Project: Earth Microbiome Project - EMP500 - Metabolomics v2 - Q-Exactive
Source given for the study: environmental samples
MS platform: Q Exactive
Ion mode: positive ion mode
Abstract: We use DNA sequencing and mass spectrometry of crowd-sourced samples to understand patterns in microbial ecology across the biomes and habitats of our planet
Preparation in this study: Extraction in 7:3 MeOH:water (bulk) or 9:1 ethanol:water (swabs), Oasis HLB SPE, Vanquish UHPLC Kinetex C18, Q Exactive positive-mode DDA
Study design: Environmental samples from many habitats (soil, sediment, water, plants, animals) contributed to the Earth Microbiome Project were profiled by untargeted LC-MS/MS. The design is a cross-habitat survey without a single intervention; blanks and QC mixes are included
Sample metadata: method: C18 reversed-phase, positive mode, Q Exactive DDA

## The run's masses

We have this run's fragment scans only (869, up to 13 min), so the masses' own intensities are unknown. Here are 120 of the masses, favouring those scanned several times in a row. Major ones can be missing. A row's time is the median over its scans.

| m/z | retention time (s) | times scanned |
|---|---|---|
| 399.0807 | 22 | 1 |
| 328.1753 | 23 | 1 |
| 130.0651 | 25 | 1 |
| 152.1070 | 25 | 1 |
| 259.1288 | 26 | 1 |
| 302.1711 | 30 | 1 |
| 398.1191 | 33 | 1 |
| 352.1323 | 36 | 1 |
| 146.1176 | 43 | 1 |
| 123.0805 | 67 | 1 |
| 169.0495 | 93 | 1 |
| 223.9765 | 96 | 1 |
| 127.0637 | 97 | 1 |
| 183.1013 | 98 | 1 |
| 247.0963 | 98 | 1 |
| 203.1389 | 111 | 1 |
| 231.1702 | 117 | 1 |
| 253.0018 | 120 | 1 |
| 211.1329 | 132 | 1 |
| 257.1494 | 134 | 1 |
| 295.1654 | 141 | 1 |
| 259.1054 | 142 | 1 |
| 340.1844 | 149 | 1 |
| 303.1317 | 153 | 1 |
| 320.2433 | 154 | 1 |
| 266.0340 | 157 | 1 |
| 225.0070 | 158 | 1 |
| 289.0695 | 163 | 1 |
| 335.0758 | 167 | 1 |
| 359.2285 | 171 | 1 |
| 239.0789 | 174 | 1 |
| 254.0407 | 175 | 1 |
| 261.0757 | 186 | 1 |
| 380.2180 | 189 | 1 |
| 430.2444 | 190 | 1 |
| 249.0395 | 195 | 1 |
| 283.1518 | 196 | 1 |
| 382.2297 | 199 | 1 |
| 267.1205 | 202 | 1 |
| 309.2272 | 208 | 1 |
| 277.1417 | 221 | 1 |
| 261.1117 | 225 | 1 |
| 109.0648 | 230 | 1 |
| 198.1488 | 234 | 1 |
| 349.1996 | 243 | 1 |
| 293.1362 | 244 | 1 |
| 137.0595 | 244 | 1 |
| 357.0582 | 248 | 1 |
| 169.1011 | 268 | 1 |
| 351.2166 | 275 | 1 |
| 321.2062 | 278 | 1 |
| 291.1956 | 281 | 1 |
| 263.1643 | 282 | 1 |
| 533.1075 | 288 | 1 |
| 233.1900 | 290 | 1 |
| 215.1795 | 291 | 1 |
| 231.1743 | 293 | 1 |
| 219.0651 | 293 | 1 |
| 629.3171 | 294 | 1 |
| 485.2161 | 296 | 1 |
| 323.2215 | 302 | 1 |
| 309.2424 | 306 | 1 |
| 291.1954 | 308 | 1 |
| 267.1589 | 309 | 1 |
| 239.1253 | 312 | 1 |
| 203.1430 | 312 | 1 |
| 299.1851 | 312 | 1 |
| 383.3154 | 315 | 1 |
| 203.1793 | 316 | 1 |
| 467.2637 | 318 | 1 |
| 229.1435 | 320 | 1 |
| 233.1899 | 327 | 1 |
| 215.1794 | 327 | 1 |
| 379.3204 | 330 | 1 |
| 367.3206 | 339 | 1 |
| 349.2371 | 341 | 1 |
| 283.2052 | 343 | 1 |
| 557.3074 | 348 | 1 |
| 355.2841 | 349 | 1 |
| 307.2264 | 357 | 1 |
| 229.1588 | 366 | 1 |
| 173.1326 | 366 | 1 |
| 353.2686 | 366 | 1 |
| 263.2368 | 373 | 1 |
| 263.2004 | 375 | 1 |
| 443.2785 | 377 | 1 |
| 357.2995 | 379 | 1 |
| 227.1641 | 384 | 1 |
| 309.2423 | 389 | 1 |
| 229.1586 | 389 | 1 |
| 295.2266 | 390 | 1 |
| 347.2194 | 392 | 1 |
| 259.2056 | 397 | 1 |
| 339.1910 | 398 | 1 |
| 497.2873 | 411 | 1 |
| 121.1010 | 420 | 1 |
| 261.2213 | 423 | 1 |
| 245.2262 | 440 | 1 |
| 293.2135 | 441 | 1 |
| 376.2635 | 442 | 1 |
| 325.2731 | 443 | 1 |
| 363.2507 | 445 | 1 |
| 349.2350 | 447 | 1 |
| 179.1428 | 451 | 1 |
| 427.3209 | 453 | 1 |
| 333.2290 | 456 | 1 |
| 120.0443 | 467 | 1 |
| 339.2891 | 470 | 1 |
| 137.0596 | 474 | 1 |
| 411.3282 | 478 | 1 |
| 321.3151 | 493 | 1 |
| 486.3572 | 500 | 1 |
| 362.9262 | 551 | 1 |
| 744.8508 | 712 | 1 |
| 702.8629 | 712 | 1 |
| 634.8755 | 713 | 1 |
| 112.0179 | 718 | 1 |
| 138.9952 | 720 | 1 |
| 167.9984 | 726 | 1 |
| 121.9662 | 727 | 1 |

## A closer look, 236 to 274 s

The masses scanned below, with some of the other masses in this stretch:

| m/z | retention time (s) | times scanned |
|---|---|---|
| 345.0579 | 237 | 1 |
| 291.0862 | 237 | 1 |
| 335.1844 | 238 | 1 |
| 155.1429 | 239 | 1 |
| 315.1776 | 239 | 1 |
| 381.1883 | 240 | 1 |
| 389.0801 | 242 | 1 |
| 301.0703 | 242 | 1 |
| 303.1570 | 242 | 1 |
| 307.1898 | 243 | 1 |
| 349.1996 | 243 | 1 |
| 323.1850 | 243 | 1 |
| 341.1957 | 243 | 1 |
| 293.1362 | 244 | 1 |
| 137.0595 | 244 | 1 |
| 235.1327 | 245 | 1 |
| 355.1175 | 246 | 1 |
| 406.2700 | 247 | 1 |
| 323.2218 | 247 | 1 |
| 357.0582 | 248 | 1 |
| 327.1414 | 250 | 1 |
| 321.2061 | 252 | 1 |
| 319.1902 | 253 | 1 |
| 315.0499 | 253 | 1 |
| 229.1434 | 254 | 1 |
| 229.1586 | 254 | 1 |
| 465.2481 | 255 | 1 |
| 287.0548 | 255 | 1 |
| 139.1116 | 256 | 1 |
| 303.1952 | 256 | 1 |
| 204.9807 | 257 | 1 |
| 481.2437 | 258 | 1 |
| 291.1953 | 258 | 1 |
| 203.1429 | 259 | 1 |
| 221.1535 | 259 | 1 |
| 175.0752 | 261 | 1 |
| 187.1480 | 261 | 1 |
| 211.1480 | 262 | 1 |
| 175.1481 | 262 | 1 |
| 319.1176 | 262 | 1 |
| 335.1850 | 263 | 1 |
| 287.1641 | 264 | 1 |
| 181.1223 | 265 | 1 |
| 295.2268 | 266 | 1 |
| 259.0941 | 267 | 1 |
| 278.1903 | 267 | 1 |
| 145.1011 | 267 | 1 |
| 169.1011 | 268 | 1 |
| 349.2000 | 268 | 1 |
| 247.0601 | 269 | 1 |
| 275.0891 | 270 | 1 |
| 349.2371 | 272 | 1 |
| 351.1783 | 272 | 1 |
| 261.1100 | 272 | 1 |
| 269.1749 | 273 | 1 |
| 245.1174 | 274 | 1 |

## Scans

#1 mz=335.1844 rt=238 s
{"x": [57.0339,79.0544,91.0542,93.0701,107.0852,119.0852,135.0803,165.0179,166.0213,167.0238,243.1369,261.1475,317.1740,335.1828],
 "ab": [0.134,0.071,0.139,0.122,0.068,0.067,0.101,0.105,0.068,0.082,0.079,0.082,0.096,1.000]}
Neutral losses: H2O to 317.1740. Fragments with one fitting formula: 135.0803 C9H11O+, 119.0852 C9H11+, 107.0852 C8H11+, 93.0701 C7H9+, 91.0542 C7H7+, 79.0544 C6H7+, 57.0339 C3H5O+. No confident formula. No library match. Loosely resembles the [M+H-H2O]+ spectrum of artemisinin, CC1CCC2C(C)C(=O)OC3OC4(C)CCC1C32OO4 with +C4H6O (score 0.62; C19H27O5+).

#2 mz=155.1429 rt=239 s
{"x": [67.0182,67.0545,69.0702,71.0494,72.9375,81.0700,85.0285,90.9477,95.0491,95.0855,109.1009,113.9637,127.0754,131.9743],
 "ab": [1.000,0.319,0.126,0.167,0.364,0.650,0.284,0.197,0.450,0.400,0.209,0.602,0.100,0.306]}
Likely formula C10H18O ([M+H]+, ion C10H19O+).

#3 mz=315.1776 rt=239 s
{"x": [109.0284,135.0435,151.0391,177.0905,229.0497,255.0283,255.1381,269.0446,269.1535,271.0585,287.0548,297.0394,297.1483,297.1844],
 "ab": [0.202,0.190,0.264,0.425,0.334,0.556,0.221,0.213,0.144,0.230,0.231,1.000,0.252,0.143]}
Fragments with one fitting formula: 109.0284 C6H5O2+. No confident formula. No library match.

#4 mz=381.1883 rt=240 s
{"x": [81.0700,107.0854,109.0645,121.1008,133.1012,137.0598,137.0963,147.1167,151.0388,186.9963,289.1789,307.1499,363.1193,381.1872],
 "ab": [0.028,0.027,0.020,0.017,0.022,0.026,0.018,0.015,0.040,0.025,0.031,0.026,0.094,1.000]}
Fragments with one fitting formula: 147.1167 C11H15+, 137.0963 C9H13O+, 137.0598 C8H9O2+, 109.0645 C7H9O+, 107.0854 C8H11+, 81.0700 C6H9+. No confident formula. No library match.

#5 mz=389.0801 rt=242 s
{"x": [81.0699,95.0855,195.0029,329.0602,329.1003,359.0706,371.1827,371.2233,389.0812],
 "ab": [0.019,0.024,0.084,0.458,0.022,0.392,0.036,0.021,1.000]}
Neutral losses: CH2O to 359.0706. Fragments with one fitting formula: 95.0855 C7H11+. No confident formula. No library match.

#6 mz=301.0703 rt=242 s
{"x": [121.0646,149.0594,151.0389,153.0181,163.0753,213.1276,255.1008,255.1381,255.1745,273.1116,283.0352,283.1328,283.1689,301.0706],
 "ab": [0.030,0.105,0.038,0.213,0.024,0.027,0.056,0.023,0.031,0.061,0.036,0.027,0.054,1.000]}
Composition C16H13O6+; not identified further.

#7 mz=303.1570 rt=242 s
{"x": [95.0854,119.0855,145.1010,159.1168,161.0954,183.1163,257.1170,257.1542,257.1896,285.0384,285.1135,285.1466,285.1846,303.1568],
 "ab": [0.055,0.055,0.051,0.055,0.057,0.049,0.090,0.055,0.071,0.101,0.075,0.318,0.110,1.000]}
Tentative composition C16H24NaO4+.
Peak assignments: 95.0854 C7H11+; 119.0855 C9H11+ (C7H13NaO4 lost); 145.1010 C11H13+ (C5H11NaO4 lost); 159.1168 C12H15+ (C4H9NaO4 lost); 161.0954 C11H13O+ (C5H11NaO3 lost); 183.1163 C14H15+; 285.1466 C16H22NaO3+ (H2O lost); 303.1568 precursor

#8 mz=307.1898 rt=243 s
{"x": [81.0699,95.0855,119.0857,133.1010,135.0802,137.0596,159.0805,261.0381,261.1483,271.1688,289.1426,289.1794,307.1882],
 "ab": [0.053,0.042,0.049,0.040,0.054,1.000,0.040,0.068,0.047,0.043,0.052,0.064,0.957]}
Ranked ion formulas (unconfirmed): C18H27O4+, score 0.89. If C18H27O4+: assigned ions: 289.1794 C18H25O3+, 271.1688 C18H23O2+, 261.1483 C16H21O3+, 159.0805 C11H11O+, 137.0596 C8H9O2+, 135.0802 C9H11O+, 119.0857 C9H11+, 95.0855 C7H11+, 81.0699 C6H9+. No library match. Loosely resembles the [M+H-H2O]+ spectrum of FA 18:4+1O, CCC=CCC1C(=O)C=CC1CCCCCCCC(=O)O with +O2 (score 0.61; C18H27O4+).

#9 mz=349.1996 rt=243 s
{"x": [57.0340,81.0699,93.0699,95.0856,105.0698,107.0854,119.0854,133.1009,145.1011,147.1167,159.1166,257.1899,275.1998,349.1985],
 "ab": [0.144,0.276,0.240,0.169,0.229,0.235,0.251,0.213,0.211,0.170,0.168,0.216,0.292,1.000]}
Neutral losses: C2H2O3 to 275.1998. Fragments with one fitting formula: 159.1166 C12H15+, 147.1167 C11H15+, 145.1011 C11H13+, 119.0854 C9H11+, 107.0854 C8H11+, 105.0698 C8H9+, 95.0856 C7H11+, 93.0699 C7H9+, 81.0699 C6H9+, 57.0340 C3H5O+. Ranked ion formulas (unconfirmed): C19H26N4NaO+, score 0.11. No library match.

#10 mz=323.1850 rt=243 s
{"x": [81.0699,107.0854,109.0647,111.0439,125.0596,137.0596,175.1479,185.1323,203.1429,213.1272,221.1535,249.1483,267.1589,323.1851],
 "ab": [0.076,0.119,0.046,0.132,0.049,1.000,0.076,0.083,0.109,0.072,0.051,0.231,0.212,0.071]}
Likely formula C18H26O5 ([M+H]+, ion C18H27O5+).
Peak assignments: 81.0699 C6H9+; 107.0854 C8H11+; 109.0647 C7H9O+; 111.0439 C6H7O2+; 125.0596 C7H9O2+ (C11H18O3 lost); 137.0596 C8H9O2+ (C10H18O3 lost); 175.1479 C13H19+ (C5H8O5 lost); 185.1323 C14H17+ (C4H10O5 lost); 203.1429 C14H19O+ (C4H8O4 lost); 213.1272 C15H17O+; 221.1535 C14H21O2+ (C4H6O3 lost); 249.1483 C15H21O3+ (C3H6O2 lost); 267.1589 C15H23O4+ (C3H4O lost); 323.1851 precursor

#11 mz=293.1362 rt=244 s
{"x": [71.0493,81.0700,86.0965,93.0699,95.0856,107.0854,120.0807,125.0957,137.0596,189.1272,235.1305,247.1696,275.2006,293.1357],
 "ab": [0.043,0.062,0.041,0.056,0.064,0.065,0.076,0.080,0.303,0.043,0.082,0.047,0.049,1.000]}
Fragments with one fitting formula: 137.0596 C8H9O2+, 125.0957 C8H13O+, 120.0807 C8H10N+, 107.0854 C8H11+, 95.0856 C7H11+, 93.0699 C7H9+, 86.0965 C5H12N+, 81.0700 C6H9+, 71.0493 C4H7O+. No confident formula. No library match.

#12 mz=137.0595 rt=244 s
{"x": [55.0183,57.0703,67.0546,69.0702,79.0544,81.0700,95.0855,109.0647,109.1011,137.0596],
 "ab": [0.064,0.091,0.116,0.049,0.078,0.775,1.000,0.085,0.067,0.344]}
Composition C8H9O2+; not identified further.

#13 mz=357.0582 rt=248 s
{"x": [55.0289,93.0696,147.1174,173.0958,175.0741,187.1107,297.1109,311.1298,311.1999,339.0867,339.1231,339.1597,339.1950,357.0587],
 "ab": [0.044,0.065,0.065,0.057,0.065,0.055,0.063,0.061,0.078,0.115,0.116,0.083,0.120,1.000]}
Tentative composition C16H14NaO8+. Another ion of the same compound would help confirm this.

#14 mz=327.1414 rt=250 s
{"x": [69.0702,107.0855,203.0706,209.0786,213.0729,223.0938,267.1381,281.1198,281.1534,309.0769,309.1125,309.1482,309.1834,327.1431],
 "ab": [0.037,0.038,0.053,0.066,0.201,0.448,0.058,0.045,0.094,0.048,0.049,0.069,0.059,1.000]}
Tentative composition C14H24NaO7+.
Peak assignments: 69.0702 C5H9+; 107.0855 C8H11+; 203.0706 C12H11O3+; 209.0786 C9H14NaO4+ (C5H10O3 lost); 213.0729 C8H14NaO5+ (C6H10O2 lost); 223.0938 C10H16NaO4+ (C4H8O3 lost); 327.1431 precursor
Chance of each structure for C14H24O7 [M+Na]+: [4-propanoyloxy-3-(propanoyloxymethoxy)butyl] propanoate, CCC(=O)OCCC(COC(=O)CC)OCOC(=O)CC, p=0.22; diethyl 2-(diethoxymethyl)-3-formylbutanedioate, CCOC(=O)C(C=O)C(C(=O)OCC)C(OCC)OCC, p=0.06; not listed, p=0.72

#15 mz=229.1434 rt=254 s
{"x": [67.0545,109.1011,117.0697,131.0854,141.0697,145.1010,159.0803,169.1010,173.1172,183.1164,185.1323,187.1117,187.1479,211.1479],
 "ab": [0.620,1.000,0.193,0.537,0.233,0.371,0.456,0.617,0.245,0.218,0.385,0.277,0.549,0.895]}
Tentative composition C12H21O4+.
Peak assignments: 67.0545 C5H7+ (C7H14O4 lost); 109.1011 C8H13+ (C4H8O4 lost); 117.0697 C9H9+; 131.0854 C10H11+; 141.0697 C11H9+; 145.1010 C11H13+; 159.0803 C11H11O+; 173.1172 C9H17O3+ (C3H4O lost)
Chance of each structure for C12H20O4 [M+H]+: [(E)-6-acetyloxy-2,5-dimethylhex-4-enyl] acetate, CC(=O)OCC(C)=CCC(C)COC(C)=O, p=0.14; 1,10-dimethyl ester-2-decenedioic acid, COC(=O)C=CCCCCCCC(=O)OC, p=0.04; not listed, p=0.82

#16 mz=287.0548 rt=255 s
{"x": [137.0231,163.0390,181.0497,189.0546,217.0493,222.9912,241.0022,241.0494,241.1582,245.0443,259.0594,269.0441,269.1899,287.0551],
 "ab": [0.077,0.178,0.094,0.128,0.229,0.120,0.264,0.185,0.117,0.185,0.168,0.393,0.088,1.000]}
Composition C15H11O6+; not identified further.

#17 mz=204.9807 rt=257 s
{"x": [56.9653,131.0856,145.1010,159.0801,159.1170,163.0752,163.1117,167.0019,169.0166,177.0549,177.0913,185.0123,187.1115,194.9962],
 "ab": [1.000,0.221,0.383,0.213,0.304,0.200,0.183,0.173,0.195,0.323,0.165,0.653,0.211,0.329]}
Reads as calcium adduct ion (CaC8H5O4+).

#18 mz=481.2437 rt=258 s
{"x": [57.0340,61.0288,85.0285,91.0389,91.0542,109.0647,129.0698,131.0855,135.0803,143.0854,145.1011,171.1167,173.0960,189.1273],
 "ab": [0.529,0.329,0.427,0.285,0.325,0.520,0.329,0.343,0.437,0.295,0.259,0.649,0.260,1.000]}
Tentative composition C25H37O9+.
Peak assignments: 57.0340 C3H5O+; 61.0288 C2H5O2+; 85.0285 C4H5O2+; 91.0389 C3H7O3+; 91.0542 C7H7+; 109.0647 C7H9O+; 129.0698 C10H9+; 131.0855 C10H11+; 135.0803 C9H11O+; 143.0854 C11H11+; 145.1011 C11H13+; 171.1167 C13H15+; 173.0960 C12H13O+; 189.1273 C13H17O+

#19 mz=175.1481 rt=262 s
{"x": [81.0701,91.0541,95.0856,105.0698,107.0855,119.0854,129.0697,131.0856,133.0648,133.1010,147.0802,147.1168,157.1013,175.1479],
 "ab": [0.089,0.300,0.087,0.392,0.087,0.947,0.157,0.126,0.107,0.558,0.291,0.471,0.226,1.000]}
Composition C13H19+; not identified further. This scan alone may not settle the call.
Peak assignments: 81.0701 C6H9+ (C7H10 lost); 91.0541 C7H7+ (C6H12 lost); 95.0856 C7H11+ (C6H8 lost); 105.0698 C8H9+ (C5H10 lost); 107.0855 C8H11+ (C5H8 lost); 119.0854 C9H11+ (C4H8 lost); 131.0856 C10H11+ (C3H8 lost); 147.1168 C11H15+ (C2H4 lost); 175.1479 precursor

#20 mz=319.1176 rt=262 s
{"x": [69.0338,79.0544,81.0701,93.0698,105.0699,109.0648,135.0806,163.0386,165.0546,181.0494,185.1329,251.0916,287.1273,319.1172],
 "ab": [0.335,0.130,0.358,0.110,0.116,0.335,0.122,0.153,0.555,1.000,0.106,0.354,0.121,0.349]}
Likely Dechlorogriseofulvin, COC1=CC(=O)CC(C)C12Oc1cc(OC)cc(OC)c1C2=O (C17H18O6, [M+H]+).
Peak assignments: 69.0338 C4H5O+; 79.0544 C6H7+; 81.0701 C6H9+; 93.0698 C7H9+; 105.0699 C8H9+; 109.0648 C7H9O+; 135.0806 C9H11O+ (C8H8O5 lost); 163.0386 C9H7O3+ (C8H12O3 lost); 165.0546 C9H9O3+ (C8H10O3 lost); 181.0494 C9H9O4+ (C8H10O2 lost); 185.1329 C14H17+ (C3H2O6 lost); 251.0916 C13H15O5+ (C4H4O lost); 319.1172 precursor
Chance of each structure for C17H18O6 [M+H]+: Dechlorogriseofulvin, COC1=CC(=O)CC(C)C12Oc1cc(OC)cc(OC)c1C2=O, p=0.79; COC1=CC(=O)C2(Oc3cc(OC)cc(OC)c3C2=O)C(C)C1, p=0.12; not listed, p=0.09

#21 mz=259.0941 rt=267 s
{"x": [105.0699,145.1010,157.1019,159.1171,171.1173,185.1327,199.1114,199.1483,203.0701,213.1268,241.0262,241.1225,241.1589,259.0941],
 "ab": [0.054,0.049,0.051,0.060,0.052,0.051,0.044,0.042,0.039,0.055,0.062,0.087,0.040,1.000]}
Fragments with one fitting formula: 159.1171 C12H15+, 145.1010 C11H13+, 105.0699 C8H9+. No confident formula. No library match.

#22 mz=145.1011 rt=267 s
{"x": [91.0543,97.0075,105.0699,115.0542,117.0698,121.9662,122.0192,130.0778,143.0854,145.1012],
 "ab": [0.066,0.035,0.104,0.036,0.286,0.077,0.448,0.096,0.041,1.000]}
Composition C11H13+; not identified further. May be an in-source fragment.
Peak assignments: 91.0543 C7H7+ (C4H6 lost); 105.0699 C8H9+ (C3H4 lost); 115.0542 C9H7+ (C2H6 lost); 117.0698 C9H9+ (C2H4 lost); 130.0778 C10H10+•; 145.1012 precursor

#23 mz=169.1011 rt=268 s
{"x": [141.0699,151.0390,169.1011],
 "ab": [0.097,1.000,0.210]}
Composition C13H13+; not identified further. This scan alone may not settle the call. Much of the strong signal is not assigned to this ion.

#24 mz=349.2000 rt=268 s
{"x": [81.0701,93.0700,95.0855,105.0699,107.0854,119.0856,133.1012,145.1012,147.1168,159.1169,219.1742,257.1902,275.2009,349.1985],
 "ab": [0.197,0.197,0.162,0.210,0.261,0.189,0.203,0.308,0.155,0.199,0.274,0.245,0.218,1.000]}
Likely formula C18H30O5 ([M+Na]+, ion C18H30NaO5+).
Peak assignments: 81.0701 C6H9+; 93.0700 C7H9+; 95.0855 C7H11+; 105.0699 C8H9+; 107.0854 C8H11+; 119.0856 C9H11+; 145.1012 C11H13+; 147.1168 C11H15+; 159.1169 C12H15+; 219.1742 C15H23O+ (C3H7NaO4 lost); 257.1902 C18H25O+; 275.2009 C18H27O2+; 349.1985 precursor

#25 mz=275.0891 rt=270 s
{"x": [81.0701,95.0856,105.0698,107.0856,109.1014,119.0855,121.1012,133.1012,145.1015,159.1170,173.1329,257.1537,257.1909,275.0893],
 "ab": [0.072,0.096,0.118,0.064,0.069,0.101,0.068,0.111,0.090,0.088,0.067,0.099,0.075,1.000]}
Likely formula C13H16O5 ([M+Na]+, ion C13H16NaO5+).
Peak assignments: 81.0701 C6H9+ (C7H7NaO5 lost); 95.0856 C7H11+ (C6H5NaO5 lost); 105.0698 C8H9+ (C5H7NaO5 lost); 107.0856 C8H11+ (C5H5NaO5 lost); 109.1014 C8H13+ (C5H3NaO5 lost); 119.0855 C9H11+ (C4H5NaO5 lost); 145.1015 C11H13+ (C2H3NaO5 lost); 275.0893 precursor

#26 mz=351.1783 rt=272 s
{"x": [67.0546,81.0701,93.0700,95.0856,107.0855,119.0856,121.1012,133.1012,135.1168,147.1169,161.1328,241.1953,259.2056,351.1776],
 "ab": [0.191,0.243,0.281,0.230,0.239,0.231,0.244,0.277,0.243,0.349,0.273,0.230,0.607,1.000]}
Tentative composition C17H28NaO6+. Another ion of the same compound would help confirm this.
Peak assignments: 67.0546 C5H7+; 81.0701 C6H9+; 93.0700 C7H9+; 95.0856 C7H11+; 107.0855 C8H11+; 119.0856 C9H11+; 135.1168 C10H15+; 147.1169 C11H15+; 161.1328 C12H17+ (C5H11NaO6 lost); 351.1776 precursor

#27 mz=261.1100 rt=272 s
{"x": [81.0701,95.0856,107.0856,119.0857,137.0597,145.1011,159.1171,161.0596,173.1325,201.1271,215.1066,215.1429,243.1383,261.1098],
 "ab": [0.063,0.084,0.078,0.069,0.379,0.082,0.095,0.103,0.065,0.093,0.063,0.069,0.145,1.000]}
Likely formula C13H18O4 ([M+Na]+, ion C13H18NaO4+). This scan alone may not settle the call.
Peak assignments: 81.0701 C6H9+ (C7H9NaO4 lost); 95.0856 C7H11+ (C6H7NaO4 lost); 107.0856 C8H11+ (C5H7NaO4 lost); 119.0857 C9H11+ (C4H7NaO4 lost); 137.0597 C8H9O2+ (C5H9NaO2 lost); 145.1011 C11H13+ (C2H5NaO4 lost); 159.1171 C12H15+ (CH3NaO4 lost); 161.0596 C10H9O2+; 261.1098 precursor

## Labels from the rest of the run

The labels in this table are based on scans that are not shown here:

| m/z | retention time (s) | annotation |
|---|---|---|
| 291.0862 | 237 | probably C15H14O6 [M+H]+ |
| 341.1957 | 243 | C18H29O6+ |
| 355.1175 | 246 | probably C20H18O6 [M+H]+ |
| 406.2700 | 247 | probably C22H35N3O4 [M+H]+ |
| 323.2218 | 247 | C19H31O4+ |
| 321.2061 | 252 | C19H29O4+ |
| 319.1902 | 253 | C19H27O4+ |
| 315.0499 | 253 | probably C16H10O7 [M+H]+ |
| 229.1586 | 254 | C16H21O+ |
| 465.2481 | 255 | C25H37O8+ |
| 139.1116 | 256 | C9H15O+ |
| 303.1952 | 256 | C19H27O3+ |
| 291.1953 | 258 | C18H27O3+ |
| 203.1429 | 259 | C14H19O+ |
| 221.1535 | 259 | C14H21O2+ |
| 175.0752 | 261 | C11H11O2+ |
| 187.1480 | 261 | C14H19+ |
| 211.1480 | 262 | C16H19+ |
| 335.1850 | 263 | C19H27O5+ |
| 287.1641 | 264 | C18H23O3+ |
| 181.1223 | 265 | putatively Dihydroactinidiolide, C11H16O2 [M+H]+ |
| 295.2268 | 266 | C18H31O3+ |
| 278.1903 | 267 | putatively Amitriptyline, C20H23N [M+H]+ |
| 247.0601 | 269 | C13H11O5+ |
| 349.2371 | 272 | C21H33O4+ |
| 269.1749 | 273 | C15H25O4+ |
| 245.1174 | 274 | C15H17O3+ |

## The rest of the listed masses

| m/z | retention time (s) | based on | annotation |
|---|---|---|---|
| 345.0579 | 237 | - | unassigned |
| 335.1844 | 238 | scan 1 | unassigned |
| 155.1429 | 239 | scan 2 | probably C10H18O [M+H]+ |
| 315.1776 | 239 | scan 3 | unassigned |
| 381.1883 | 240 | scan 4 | unassigned |
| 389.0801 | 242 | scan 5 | unassigned |
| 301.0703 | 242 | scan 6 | probably C16H13O6+ |
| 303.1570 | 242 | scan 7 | tentatively C16H24NaO4+ |
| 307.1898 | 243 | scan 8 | unassigned |
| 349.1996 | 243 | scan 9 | unassigned |
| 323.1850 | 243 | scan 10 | probably C18H26O5 [M+H]+ |
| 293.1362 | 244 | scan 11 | unassigned |
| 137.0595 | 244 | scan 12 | probably C8H9O2+ |
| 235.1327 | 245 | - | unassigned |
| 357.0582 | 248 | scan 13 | tentatively C16H14NaO8+ |
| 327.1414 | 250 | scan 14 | tentatively C14H24NaO7+ |
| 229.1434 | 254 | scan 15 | tentatively C12H21O4+ |
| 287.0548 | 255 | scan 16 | probably C15H11O6+ |
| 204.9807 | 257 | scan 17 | probably a calcium adduct ion |
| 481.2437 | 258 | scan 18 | tentatively C25H37O9+ |
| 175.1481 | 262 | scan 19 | probably C13H19+ |
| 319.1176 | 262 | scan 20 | likely Dechlorogriseofulvin, C17H18O6 [M+H]+ |
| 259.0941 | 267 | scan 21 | unassigned |
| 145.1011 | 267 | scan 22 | C11H13+ |
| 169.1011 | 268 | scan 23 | probably C13H13+ (the spectrum may be mixed) |
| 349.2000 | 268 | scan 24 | probably C18H30O5 [M+Na]+ |
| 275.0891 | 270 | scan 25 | probably C13H16O5 [M+Na]+ |
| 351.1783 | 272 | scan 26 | tentatively C17H28NaO6+ |
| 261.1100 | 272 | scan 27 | probably C13H18O4 [M+Na]+ |